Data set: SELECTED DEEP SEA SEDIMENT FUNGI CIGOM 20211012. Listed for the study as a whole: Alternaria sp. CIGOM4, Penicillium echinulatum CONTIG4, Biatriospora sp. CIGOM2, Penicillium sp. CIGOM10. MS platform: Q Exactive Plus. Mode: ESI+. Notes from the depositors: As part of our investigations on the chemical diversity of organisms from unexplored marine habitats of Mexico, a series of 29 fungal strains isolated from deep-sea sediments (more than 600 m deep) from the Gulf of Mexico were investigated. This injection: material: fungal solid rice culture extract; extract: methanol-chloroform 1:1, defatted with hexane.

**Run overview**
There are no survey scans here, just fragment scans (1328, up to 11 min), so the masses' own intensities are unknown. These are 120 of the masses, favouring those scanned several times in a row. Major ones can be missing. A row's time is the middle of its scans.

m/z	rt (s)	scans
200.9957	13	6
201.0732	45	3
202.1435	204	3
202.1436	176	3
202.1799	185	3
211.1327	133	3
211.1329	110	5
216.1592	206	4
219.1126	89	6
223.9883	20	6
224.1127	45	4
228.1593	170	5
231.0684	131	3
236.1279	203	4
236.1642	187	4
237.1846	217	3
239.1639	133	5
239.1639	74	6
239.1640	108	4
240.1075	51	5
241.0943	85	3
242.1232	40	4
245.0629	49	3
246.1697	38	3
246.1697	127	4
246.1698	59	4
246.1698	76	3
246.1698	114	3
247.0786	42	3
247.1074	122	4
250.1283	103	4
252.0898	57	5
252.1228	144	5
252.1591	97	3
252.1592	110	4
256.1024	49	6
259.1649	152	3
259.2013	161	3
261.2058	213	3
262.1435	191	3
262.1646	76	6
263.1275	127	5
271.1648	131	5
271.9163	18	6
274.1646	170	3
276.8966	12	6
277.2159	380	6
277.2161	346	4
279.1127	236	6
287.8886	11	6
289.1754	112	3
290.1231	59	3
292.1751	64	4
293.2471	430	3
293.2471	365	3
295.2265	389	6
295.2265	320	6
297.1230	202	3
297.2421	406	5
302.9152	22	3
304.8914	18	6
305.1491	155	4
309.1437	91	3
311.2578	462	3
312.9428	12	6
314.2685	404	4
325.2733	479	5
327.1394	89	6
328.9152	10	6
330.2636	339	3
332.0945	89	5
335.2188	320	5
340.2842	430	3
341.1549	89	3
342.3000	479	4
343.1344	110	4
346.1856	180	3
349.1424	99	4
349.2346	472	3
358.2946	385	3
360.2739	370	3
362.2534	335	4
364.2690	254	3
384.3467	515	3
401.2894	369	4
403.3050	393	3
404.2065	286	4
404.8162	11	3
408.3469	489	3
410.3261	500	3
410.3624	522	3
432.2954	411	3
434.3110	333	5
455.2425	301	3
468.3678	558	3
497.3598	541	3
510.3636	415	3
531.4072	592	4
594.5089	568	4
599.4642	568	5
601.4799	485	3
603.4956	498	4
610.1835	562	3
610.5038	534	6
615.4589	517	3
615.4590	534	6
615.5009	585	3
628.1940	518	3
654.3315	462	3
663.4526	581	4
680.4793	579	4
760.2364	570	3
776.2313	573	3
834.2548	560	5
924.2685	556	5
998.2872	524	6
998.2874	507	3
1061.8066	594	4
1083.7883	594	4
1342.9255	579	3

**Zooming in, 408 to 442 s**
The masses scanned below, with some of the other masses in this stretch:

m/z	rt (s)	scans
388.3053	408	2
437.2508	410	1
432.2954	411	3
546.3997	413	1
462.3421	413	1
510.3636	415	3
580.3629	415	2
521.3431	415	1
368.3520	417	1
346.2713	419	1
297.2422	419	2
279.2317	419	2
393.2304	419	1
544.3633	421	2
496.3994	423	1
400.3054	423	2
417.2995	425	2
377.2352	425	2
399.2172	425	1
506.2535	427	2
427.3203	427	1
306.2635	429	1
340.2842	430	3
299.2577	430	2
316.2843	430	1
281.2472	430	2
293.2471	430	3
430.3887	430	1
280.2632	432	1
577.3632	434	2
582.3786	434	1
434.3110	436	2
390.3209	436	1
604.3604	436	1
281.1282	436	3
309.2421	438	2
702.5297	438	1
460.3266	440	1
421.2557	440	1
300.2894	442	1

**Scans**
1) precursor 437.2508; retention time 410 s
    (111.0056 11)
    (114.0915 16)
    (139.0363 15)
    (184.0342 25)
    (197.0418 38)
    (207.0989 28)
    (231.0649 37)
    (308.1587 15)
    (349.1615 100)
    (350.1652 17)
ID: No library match. No formula scored well. By mass alone: 114.0915 C6H12NO+.

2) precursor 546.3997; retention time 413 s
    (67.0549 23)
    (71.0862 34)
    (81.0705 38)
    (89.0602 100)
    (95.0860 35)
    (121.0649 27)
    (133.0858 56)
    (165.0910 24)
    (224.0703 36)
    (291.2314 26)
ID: Likely formula C29H52O8 ([M+NH4]+, ion C29H56NO8+). Confidence 0.79.
Peak formulas, by exact mass:
- 291.2314 C19H31O2+
- 165.0910 C10H13O2+
- 121.0649 C8H9O+
- 95.0860 C7H11+
- 81.0705 C6H9+
- 71.0862 C5H11+
- 67.0549 C5H7+
Structure candidates for C29H52O8 [M+NH4]+, most likely first:
- 0.39 CCCCCCCCCc1ccc(OCCOCCOCCOCCOCCOCCOCCO)cc1
- 0.04 CC(C)CCCCCCc1ccc(OCCOCCOCCOCCOCCOCCOCCO)cc1
- 0.57 something else

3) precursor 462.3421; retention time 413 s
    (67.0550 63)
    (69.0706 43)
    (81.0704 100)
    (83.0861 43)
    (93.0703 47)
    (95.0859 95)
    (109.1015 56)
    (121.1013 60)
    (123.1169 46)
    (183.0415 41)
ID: Likely formula C24H44O7 ([M+NH4]+, ion C24H48NO7+). Confidence 0.92.
Peak formulas, by exact mass:
- 123.1169 C9H15+
- 109.1015 C8H13+
- 95.0859 C7H11+
- 93.0703 C7H9+
- 83.0861 C6H11+
- 81.0704 C6H9+
- 69.0706 C5H9+
- 67.0550 C5H7+

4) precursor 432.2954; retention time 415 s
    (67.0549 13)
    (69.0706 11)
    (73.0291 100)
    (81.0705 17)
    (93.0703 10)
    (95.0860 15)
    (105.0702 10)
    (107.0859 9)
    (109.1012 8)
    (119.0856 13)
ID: Tentative composition C22H42NO7+. This spectrum alone may not be enough to confirm it. Confidence 0.66.
Peak formulas, by exact mass:
- 119.0856 C9H11+
- 109.1012 C8H13+
- 107.0859 C8H11+
- 105.0702 C8H9+
- 95.0860 C7H11+
- 93.0703 C7H9+
- 81.0705 C6H9+
- 73.0291 C3H5O2+
- 69.0706 C5H9+
- 67.0549 C5H7+

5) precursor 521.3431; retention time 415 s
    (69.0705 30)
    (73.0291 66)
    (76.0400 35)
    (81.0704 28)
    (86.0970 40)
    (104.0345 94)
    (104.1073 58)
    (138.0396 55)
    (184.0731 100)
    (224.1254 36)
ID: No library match. No formula scored well. By mass alone: 104.1073 C5H14NO+, 104.0345 C3H6NO3+, 86.0970 C5H12N+, 81.0704 C6H9+. Commonly read as 104.1073 (choline), though other structures fit.

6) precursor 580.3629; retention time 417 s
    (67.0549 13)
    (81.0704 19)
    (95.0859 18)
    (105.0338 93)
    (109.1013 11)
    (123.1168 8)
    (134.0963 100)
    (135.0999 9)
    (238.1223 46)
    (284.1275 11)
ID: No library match. Candidate ion formulas, none certain: C35H50NO6+, score 0.70. If C35H50NO6+: assigned ions: 238.1223 C16H16NO+, 134.0963 C9H12N+, 123.1168 C9H15+, 109.1013 C8H13+, 105.0338 C7H5O+, 95.0859 C7H11+, 81.0704 C6H9+, 67.0549 C5H7+.

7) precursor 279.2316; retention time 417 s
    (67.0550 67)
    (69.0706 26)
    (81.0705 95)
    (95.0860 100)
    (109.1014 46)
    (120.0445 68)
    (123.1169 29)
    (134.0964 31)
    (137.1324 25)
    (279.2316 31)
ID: Ion formula C18H31O2+; adduct and structure open. Confidence 1.00. Class: Fatty Acyls.
Peak formulas, by exact mass:
- 279.2316 C18H31O2+ (precursor)
- 137.1324 C10H17+
- 123.1169 C9H15+
- 109.1014 C8H13+
- 95.0860 C7H11+
- 81.0705 C6H9+
- 69.0706 C5H9+
- 67.0550 C5H7+

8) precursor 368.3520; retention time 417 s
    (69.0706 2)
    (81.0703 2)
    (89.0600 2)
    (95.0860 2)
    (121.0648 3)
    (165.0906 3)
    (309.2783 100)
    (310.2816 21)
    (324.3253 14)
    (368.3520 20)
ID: Tentatively the lipid FA 18:1 ester of choline (C23H46NO2, [M]+). Confidence 0.62.
Peak formulas, by exact mass:
- 368.3520 C23H46NO2+ (precursor)
- 309.2783 C20H37O2+ (C3H9N lost)

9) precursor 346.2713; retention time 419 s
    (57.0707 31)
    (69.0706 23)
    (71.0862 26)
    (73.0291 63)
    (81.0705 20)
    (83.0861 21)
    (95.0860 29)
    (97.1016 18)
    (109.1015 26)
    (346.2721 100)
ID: Tentatively the lipid NAE 18:2 (C20H37NO2, [M+Na]+). Another ion of the same compound would help confirm this. Confidence 0.64.
Peak formulas, by exact mass:
- 346.2721 C20H37NNaO2+ (precursor)
- 109.1015 C8H13+
- 97.1016 C7H13+
- 95.0860 C7H11+
- 83.0861 C6H11+
- 81.0705 C6H9+
- 73.0291 C3H5O2+
- 71.0862 C5H11+
- 69.0706 C5H9+
- 57.0707 C4H9+

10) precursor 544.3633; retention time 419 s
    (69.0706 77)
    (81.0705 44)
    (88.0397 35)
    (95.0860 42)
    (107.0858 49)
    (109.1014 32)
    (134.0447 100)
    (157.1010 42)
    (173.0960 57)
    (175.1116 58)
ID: Likely formula C32H49NO6 ([M+H]+, ion C32H50NO6+). Confidence 0.91.
Peak formulas, by exact mass:
- 175.1116 C12H15O+
- 173.0960 C12H13O+
- 157.1010 C12H13+
- 134.0447 C4H8NO4+
- 109.1014 C8H13+
- 107.0858 C8H11+
- 95.0860 C7H11+
- 88.0397 C3H6NO2+
- 81.0705 C6H9+
- 69.0706 C5H9+

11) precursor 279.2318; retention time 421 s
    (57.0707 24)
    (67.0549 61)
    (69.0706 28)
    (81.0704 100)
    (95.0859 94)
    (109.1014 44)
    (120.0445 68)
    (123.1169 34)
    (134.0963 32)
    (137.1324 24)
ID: Ion formula C18H31O2+; adduct and structure open. Confidence 1.00.
Peak formulas, by exact mass:
- 137.1324 C10H17+
- 123.1169 C9H15+
- 109.1014 C8H13+
- 95.0859 C7H11+
- 81.0704 C6H9+
- 69.0706 C5H9+
- 67.0549 C5H7+
- 57.0707 C4H9+

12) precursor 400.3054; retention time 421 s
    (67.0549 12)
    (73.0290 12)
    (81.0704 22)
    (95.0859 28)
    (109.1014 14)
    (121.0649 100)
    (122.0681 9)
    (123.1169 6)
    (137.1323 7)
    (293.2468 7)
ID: Tentative composition C22H42NO5+. This spectrum alone may not be enough to confirm it. Confidence 0.60.
Peak formulas, by exact mass:
- 137.1323 C10H17+
- 123.1169 C9H15+
- 121.0649 C8H9O+
- 109.1014 C8H13+
- 95.0859 C7H11+
- 81.0704 C6H9+
- 73.0290 C3H5O2+
- 67.0549 C5H7+

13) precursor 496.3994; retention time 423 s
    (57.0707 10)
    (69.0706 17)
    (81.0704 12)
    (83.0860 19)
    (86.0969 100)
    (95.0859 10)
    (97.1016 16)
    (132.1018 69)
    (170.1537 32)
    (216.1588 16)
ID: [M+H]+ of C29H53NO5; probably Orlistat, CCCCCCCCCCCC(CC1OC(=O)C1CCCCCC)OC(=O)C(CC(C)C)NC=O or a near isomer. Confidence 0.82.
Peak formulas, by exact mass:
- 216.1588 C11H22NO3+
- 170.1537 C10H20NO+
- 132.1018 C6H14NO2+
- 97.1016 C7H13+
- 95.0859 C7H11+
- 86.0969 C5H12N+
- 83.0860 C6H11+
- 81.0704 C6H9+
- 69.0706 C5H9+
- 57.0707 C4H9+
Structure candidates for C29H53NO5 [M+H]+, most likely first:
- 0.48 Orlistat, CCCCCCCCCCCC(CC1OC(=O)C1CCCCCC)OC(=O)C(CC(C)C)NC=O
- 0.12 CCCCCCCCCCCC1CC(OC(=O)C(CC(C)C)NC=O)C(CCCCCC)C(=O)O1
- 0.05 CCCCCCCCCCCC(CC1OC(=O)C1CCCCCC)OC(=O)C(NC=O)C(C)CC
- 0.03 CCCCCCCCCC(CC1OC(=O)C1CCCCCCCC)OC(=O)C(CC(C)C)NC=O
- 0.32 something else

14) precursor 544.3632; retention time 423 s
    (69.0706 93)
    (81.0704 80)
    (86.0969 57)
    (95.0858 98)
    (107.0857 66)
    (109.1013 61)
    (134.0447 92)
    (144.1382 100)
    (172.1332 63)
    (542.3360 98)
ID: Tentative composition C32H50NO6+. Confidence 0.53.
Peak formulas, by exact mass:
- 172.1332 C9H18NO2+
- 144.1382 C8H18NO+
- 134.0447 C4H8NO4+
- 109.1013 C8H13+
- 107.0857 C8H11+
- 95.0858 C7H11+
- 86.0969 C5H12N+
- 81.0704 C6H9+
- 69.0706 C5H9+

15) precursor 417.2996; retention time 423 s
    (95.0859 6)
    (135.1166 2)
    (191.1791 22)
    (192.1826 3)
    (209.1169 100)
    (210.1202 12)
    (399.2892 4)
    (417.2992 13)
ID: Tentative composition C26H41O4+. Confidence 0.85.
Peak formulas, by exact mass:
- 417.2992 C26H41O4+ (precursor)
- 209.1169 C12H17O3+
- 191.1791 C14H23+
- 95.0859 C7H11+

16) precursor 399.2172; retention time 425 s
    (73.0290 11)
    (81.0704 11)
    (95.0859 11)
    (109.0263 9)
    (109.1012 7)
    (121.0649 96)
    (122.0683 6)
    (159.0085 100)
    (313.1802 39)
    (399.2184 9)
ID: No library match. No formula scored well. By mass alone: 121.0649 C8H9O+, 109.1012 C8H13+, 95.0859 C7H11+, 81.0704 C6H9+.

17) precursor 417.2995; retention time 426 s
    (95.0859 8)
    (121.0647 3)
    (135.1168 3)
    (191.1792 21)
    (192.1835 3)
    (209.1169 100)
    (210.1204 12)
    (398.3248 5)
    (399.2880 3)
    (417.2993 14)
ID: Tentative composition C26H41O4+. Confidence 0.85.
Peak formulas, by exact mass:
- 417.2993 C26H41O4+ (precursor)
- 209.1169 C12H17O3+
- 191.1792 C14H23+
- 95.0859 C7H11+

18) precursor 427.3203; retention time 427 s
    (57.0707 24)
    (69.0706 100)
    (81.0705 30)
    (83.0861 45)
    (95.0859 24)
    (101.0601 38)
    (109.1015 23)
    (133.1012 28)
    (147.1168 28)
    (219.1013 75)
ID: Likely formula C28H42O3 ([M+H]+, ion C28H43O3+). Confidence 0.78.
Peak formulas, by exact mass:
- 219.1013 C13H15O3+
- 147.1168 C11H15+
- 133.1012 C10H13+
- 109.1015 C8H13+
- 101.0601 C5H9O2+
- 95.0859 C7H11+
- 83.0861 C6H11+
- 81.0705 C6H9+
- 69.0706 C5H9+
- 57.0707 C4H9+
Structure candidates for C28H42O3 [M+H]+, most likely first:
- 0.07 5,8-Epidioxyergosta-6,9(11),22-trien-3-ol, CC(C)C(C)C=CC(C)C1CCC2C34C=CC5(CC(O)CCC5(C)C3=CCC12C)OO4
- 0.06 CC(C)C(C)C=CC(C)C1CCC2C3C(=O)C4OC45CC(O)CCC5(C)C3=CCC12C
- 0.87 something else

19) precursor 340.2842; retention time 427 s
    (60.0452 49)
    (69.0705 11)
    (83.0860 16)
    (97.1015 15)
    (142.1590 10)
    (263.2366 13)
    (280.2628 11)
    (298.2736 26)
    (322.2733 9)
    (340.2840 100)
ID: Ion formula C20H38NO3+; adduct and structure open. Confidence 1.00.
Peak formulas, by exact mass:
- 340.2840 C20H38NO3+ (precursor)
- 298.2736 C18H36NO2+ (C2H2O lost)
- 263.2366 C18H31O+ (C2H7NO2 lost)
- 142.1590 C9H20N+
- 97.1015 C7H13+
- 83.0860 C6H11+
- 69.0705 C5H9+
- 60.0452 C2H6NO+

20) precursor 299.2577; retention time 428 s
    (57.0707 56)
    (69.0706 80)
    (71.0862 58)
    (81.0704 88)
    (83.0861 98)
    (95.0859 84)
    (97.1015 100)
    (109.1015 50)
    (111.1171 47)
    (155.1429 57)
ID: Ion formula C18H35O3+; adduct and structure open. Confidence 1.00.
Peak formulas, by exact mass:
- 155.1429 C10H19O+
- 111.1171 C8H15+
- 109.1015 C8H13+
- 97.1015 C7H13+
- 95.0859 C7H11+
- 83.0861 C6H11+
- 81.0704 C6H9+
- 71.0862 C5H11+
- 69.0706 C5H9+
- 57.0707 C4H9+

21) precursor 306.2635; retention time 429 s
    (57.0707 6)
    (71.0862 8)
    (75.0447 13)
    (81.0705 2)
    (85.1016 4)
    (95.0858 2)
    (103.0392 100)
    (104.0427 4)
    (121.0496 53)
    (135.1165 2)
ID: Likely formula C16H32O4 ([M+NH4]+, ion C16H36NO4+). Confidence 0.99.
Peak formulas, by exact mass:
- 121.0496 C4H9O4+
- 103.0392 C4H7O3+
- 85.1016 C6H13+
- 75.0447 C3H7O2+
- 71.0862 C5H11+
- 57.0707 C4H9+

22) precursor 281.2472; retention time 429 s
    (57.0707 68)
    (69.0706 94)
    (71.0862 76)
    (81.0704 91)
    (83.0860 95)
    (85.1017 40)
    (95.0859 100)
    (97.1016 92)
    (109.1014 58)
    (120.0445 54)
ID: Ion formula C18H33O2+; adduct and structure open. Confidence 1.00.
Peak formulas, by exact mass:
- 109.1014 C8H13+
- 97.1016 C7H13+
- 95.0859 C7H11+
- 85.1017 C6H13+
- 83.0860 C6H11+
- 81.0704 C6H9+
- 71.0862 C5H11+
- 69.0706 C5H9+
- 57.0707 C4H9+

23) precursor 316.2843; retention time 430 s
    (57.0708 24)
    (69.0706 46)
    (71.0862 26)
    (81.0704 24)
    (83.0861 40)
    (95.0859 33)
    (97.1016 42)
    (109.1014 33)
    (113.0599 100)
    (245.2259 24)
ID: Likely formula C18H34O3 ([M+NH4]+, ion C18H38NO3+). Confidence 0.99.
Peak formulas, by exact mass:
- 245.2259 C18H29+
- 113.0599 C6H9O2+
- 109.1014 C8H13+
- 97.1016 C7H13+
- 95.0859 C7H11+
- 83.0861 C6H11+
- 81.0704 C6H9+
- 71.0862 C5H11+
- 69.0706 C5H9+
- 57.0708 C4H9+

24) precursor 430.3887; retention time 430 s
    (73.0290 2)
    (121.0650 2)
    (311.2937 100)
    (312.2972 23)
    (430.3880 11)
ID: Ion formula C25H52NO4+; adduct and structure open.

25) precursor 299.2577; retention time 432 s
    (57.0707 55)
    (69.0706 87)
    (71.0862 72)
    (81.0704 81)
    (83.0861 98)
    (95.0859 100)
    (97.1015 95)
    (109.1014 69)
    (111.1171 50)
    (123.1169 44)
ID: Appears at about the same time as scan 23, and the two masses fit one molecule, C18H34O3, as [M+NH4]+ there and [M+H]+ here. So this ion is probably C18H35O3+.
Peak formulas, by exact mass:
- 123.1169 C9H15+
- 111.1171 C8H15+
- 109.1014 C8H13+
- 97.1015 C7H13+
- 95.0859 C7H11+
- 83.0861 C6H11+
- 81.0704 C6H9+
- 71.0862 C5H11+
- 69.0706 C5H9+
- 57.0707 C4H9+

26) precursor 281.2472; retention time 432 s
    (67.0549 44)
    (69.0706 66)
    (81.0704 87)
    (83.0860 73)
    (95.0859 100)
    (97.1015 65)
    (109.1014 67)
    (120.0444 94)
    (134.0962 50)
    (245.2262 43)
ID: Elutes with scan 23, and the two masses fit one molecule, C18H34O3, as [M+NH4]+ there and [M+H-H2O]+ here. So this ion is probably C18H33O2+.
Peak formulas, by exact mass:
- 245.2262 C18H29+ (2 H2O lost)
- 109.1014 C8H13+
- 97.1015 C7H13+
- 95.0859 C7H11+
- 83.0860 C6H11+
- 81.0704 C6H9+
- 69.0706 C5H9+
- 67.0549 C5H7+

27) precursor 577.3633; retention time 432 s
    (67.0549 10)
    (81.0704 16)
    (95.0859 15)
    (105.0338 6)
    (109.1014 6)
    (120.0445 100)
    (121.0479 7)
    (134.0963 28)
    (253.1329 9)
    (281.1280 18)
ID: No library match. No formula scored well. By mass alone: 134.0963 C9H12N+, 109.1014 C8H13+, 95.0859 C7H11+, 81.0704 C6H9+.

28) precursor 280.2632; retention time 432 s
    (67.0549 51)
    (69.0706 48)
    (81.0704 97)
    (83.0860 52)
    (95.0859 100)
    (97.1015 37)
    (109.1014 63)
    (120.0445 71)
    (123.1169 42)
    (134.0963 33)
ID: Ion formula C18H34NO+; adduct and structure open. Confidence 1.00.
Peak formulas, by exact mass:
- 134.0963 C9H12N+
- 123.1169 C9H15+
- 109.1014 C8H13+
- 97.1015 C7H13+
- 95.0859 C7H11+
- 83.0860 C6H11+
- 81.0704 C6H9+
- 69.0706 C5H9+
- 67.0549 C5H7+

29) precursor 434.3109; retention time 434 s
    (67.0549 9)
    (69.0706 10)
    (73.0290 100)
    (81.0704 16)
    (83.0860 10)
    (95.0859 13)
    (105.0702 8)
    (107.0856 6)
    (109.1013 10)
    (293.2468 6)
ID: Ion formula C22H44NO7+; adduct and structure open. Another ion of the same compound would help confirm this. Confidence 0.92.
Peak formulas, by exact mass:
- 109.1013 C8H13+
- 107.0856 C8H11+
- 105.0702 C8H9+
- 95.0859 C7H11+
- 83.0860 C6H11+
- 81.0704 C6H9+
- 73.0290 C3H5O2+
- 69.0706 C5H9+
- 67.0549 C5H7+

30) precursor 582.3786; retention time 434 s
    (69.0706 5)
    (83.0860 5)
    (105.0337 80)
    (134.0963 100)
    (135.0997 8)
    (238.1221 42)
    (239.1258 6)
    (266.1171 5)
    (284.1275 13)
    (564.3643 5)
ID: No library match. No formula scored well. By mass alone: 134.0963 C9H12N+, 83.0860 C6H11+.

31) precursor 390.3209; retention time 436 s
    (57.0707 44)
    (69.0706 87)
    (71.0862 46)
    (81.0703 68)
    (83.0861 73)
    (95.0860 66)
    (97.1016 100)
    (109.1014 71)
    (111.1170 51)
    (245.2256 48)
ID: Likely formula C21H40O5 ([M+NH4]+, ion C21H44NO5+). Confidence 0.94.
Peak formulas, by exact mass:
- 111.1170 C8H15+
- 109.1014 C8H13+
- 97.1016 C7H13+
- 95.0860 C7H11+
- 83.0861 C6H11+
- 81.0703 C6H9+
- 71.0862 C5H11+
- 69.0706 C5H9+
- 57.0707 C4H9+

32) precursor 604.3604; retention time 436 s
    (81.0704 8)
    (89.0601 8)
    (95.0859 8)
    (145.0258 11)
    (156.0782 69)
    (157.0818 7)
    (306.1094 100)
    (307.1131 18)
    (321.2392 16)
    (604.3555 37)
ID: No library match. No formula scored well. By mass alone: 95.0859 C7H11+, 89.0601 C4H9O2+, 81.0704 C6H9+.

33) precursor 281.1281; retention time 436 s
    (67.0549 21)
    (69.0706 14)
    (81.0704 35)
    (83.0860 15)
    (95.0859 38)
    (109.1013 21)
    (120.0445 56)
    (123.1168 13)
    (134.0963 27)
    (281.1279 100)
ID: [M+H]+ of C17H16N2O2; probably cyclopeptine, CN1C(=O)c2ccccc2NC(=O)C1Cc1ccccc1 or a near isomer. Confidence 0.77.
Peak formulas, by exact mass:
- 281.1279 C17H17N2O2+ (precursor)
- 134.0963 C9H12N+
- 120.0445 C7H6NO+
- 95.0859 C7H11+
- 83.0860 C6H11+
- 81.0704 C6H9+
- 69.0706 C5H9+
- 67.0549 C5H7+
Structure candidates for C17H16N2O2 [M+H]+, most likely first:
- 0.27 cyclopeptine, CN1C(=O)c2ccccc2NC(=O)C1Cc1ccccc1
- 0.73 something else

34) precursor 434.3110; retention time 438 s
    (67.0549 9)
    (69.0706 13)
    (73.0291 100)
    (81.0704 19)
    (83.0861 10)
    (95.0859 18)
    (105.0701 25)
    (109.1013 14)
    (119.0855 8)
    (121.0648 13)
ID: Ion formula C22H44NO7+; adduct and structure open. Another ion of the same compound would help confirm this. Confidence 0.97.
Peak formulas, by exact mass:
- 121.0648 C8H9O+
- 119.0855 C9H11+
- 109.1013 C8H13+
- 105.0701 C8H9+
- 95.0859 C7H11+
- 83.0861 C6H11+
- 81.0704 C6H9+
- 73.0291 C3H5O2+
- 69.0706 C5H9+
- 67.0549 C5H7+

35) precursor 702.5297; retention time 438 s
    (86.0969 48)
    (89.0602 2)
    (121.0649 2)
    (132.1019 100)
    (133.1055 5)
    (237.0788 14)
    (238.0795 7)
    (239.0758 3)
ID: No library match. Candidate ion formulas, none certain: C42H72NO7+, score 0.85. Top candidate: [M+H]+ of C42H71NO7. If C42H72NO7+: assigned ions: 132.1019 C6H14NO2+, 86.0969 C5H12N+.

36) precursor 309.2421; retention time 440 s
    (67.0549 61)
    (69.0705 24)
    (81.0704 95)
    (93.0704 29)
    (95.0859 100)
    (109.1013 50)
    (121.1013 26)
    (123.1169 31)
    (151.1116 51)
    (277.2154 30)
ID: Ion formula C19H33O3+; adduct and structure open. Confidence 1.00.
Peak formulas, by exact mass:
- 151.1116 C10H15O+
- 123.1169 C9H15+
- 109.1013 C8H13+
- 95.0859 C7H11+
- 93.0704 C7H9+
- 81.0704 C6H9+
- 69.0705 C5H9+
- 67.0549 C5H7+

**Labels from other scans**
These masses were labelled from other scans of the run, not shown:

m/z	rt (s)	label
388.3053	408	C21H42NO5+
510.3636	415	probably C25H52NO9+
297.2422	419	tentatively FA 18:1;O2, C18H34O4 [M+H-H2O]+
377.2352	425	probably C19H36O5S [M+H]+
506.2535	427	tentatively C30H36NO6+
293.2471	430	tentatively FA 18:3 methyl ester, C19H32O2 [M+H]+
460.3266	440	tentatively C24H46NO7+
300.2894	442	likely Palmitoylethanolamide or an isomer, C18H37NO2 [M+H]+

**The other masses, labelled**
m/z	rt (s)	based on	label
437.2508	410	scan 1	no label
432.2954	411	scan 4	tentatively C22H42NO7+
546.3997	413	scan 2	probably C29H52O8 [M+NH4]+
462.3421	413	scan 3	probably C24H44O7 [M+NH4]+
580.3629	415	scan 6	no label
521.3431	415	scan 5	no label
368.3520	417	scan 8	tentatively FA 18:1 ester of choline, C23H46NO2 [M]+
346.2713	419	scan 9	tentatively NAE 18:2, C20H37NO2 [M+Na]+
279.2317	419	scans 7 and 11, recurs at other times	C18H31O2+ (perhaps background, or a peak's tail)
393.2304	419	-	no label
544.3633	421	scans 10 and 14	probably C32H49NO6 [M+H]+
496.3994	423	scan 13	likely Orlistat or an isomer, C29H53NO5 [M+H]+
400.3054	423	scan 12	tentatively C22H42NO5+
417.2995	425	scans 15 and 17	tentatively C26H41O4+
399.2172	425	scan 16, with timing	probably [M+Na]+ of the molecule that gives 377.2352 (C19H36O5S)
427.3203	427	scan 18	probably C28H42O3 [M+H]+
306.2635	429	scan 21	probably C16H32O4 [M+NH4]+
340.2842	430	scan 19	C20H38NO3+
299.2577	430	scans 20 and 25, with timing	probably [M+H]+ of the molecule that gives 316.2843 (C18H34O3)
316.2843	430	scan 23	probably C18H34O3 [M+NH4]+
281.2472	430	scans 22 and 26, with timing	probably [M+H-H2O]+ of the molecule that gives 316.2843 (C18H34O3)
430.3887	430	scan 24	probably C25H52NO4+
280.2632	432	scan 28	C18H34NO+
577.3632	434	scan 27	no label
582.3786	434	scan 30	no label
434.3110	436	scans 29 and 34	probably C22H44NO7+
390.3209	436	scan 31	probably C21H40O5 [M+NH4]+
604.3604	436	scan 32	no label
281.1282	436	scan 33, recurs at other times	likely cyclopeptine or an isomer, C17H16N2O2 [M+H]+ (perhaps background, or a peak's tail)
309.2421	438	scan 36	C19H33O3+
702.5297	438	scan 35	no label
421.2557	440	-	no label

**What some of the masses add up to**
- At 425 s, 2 masses probably come from one molecule, C19H36O5S: 377.2352 [M+H]+ and 399.2172 [M+Na]+.
- At 430 s, 3 masses probably come from one molecule, C18H34O3: 316.2843 [M+NH4]+, 299.2577 [M+H]+ and 281.2472 [M+H-H2O]+.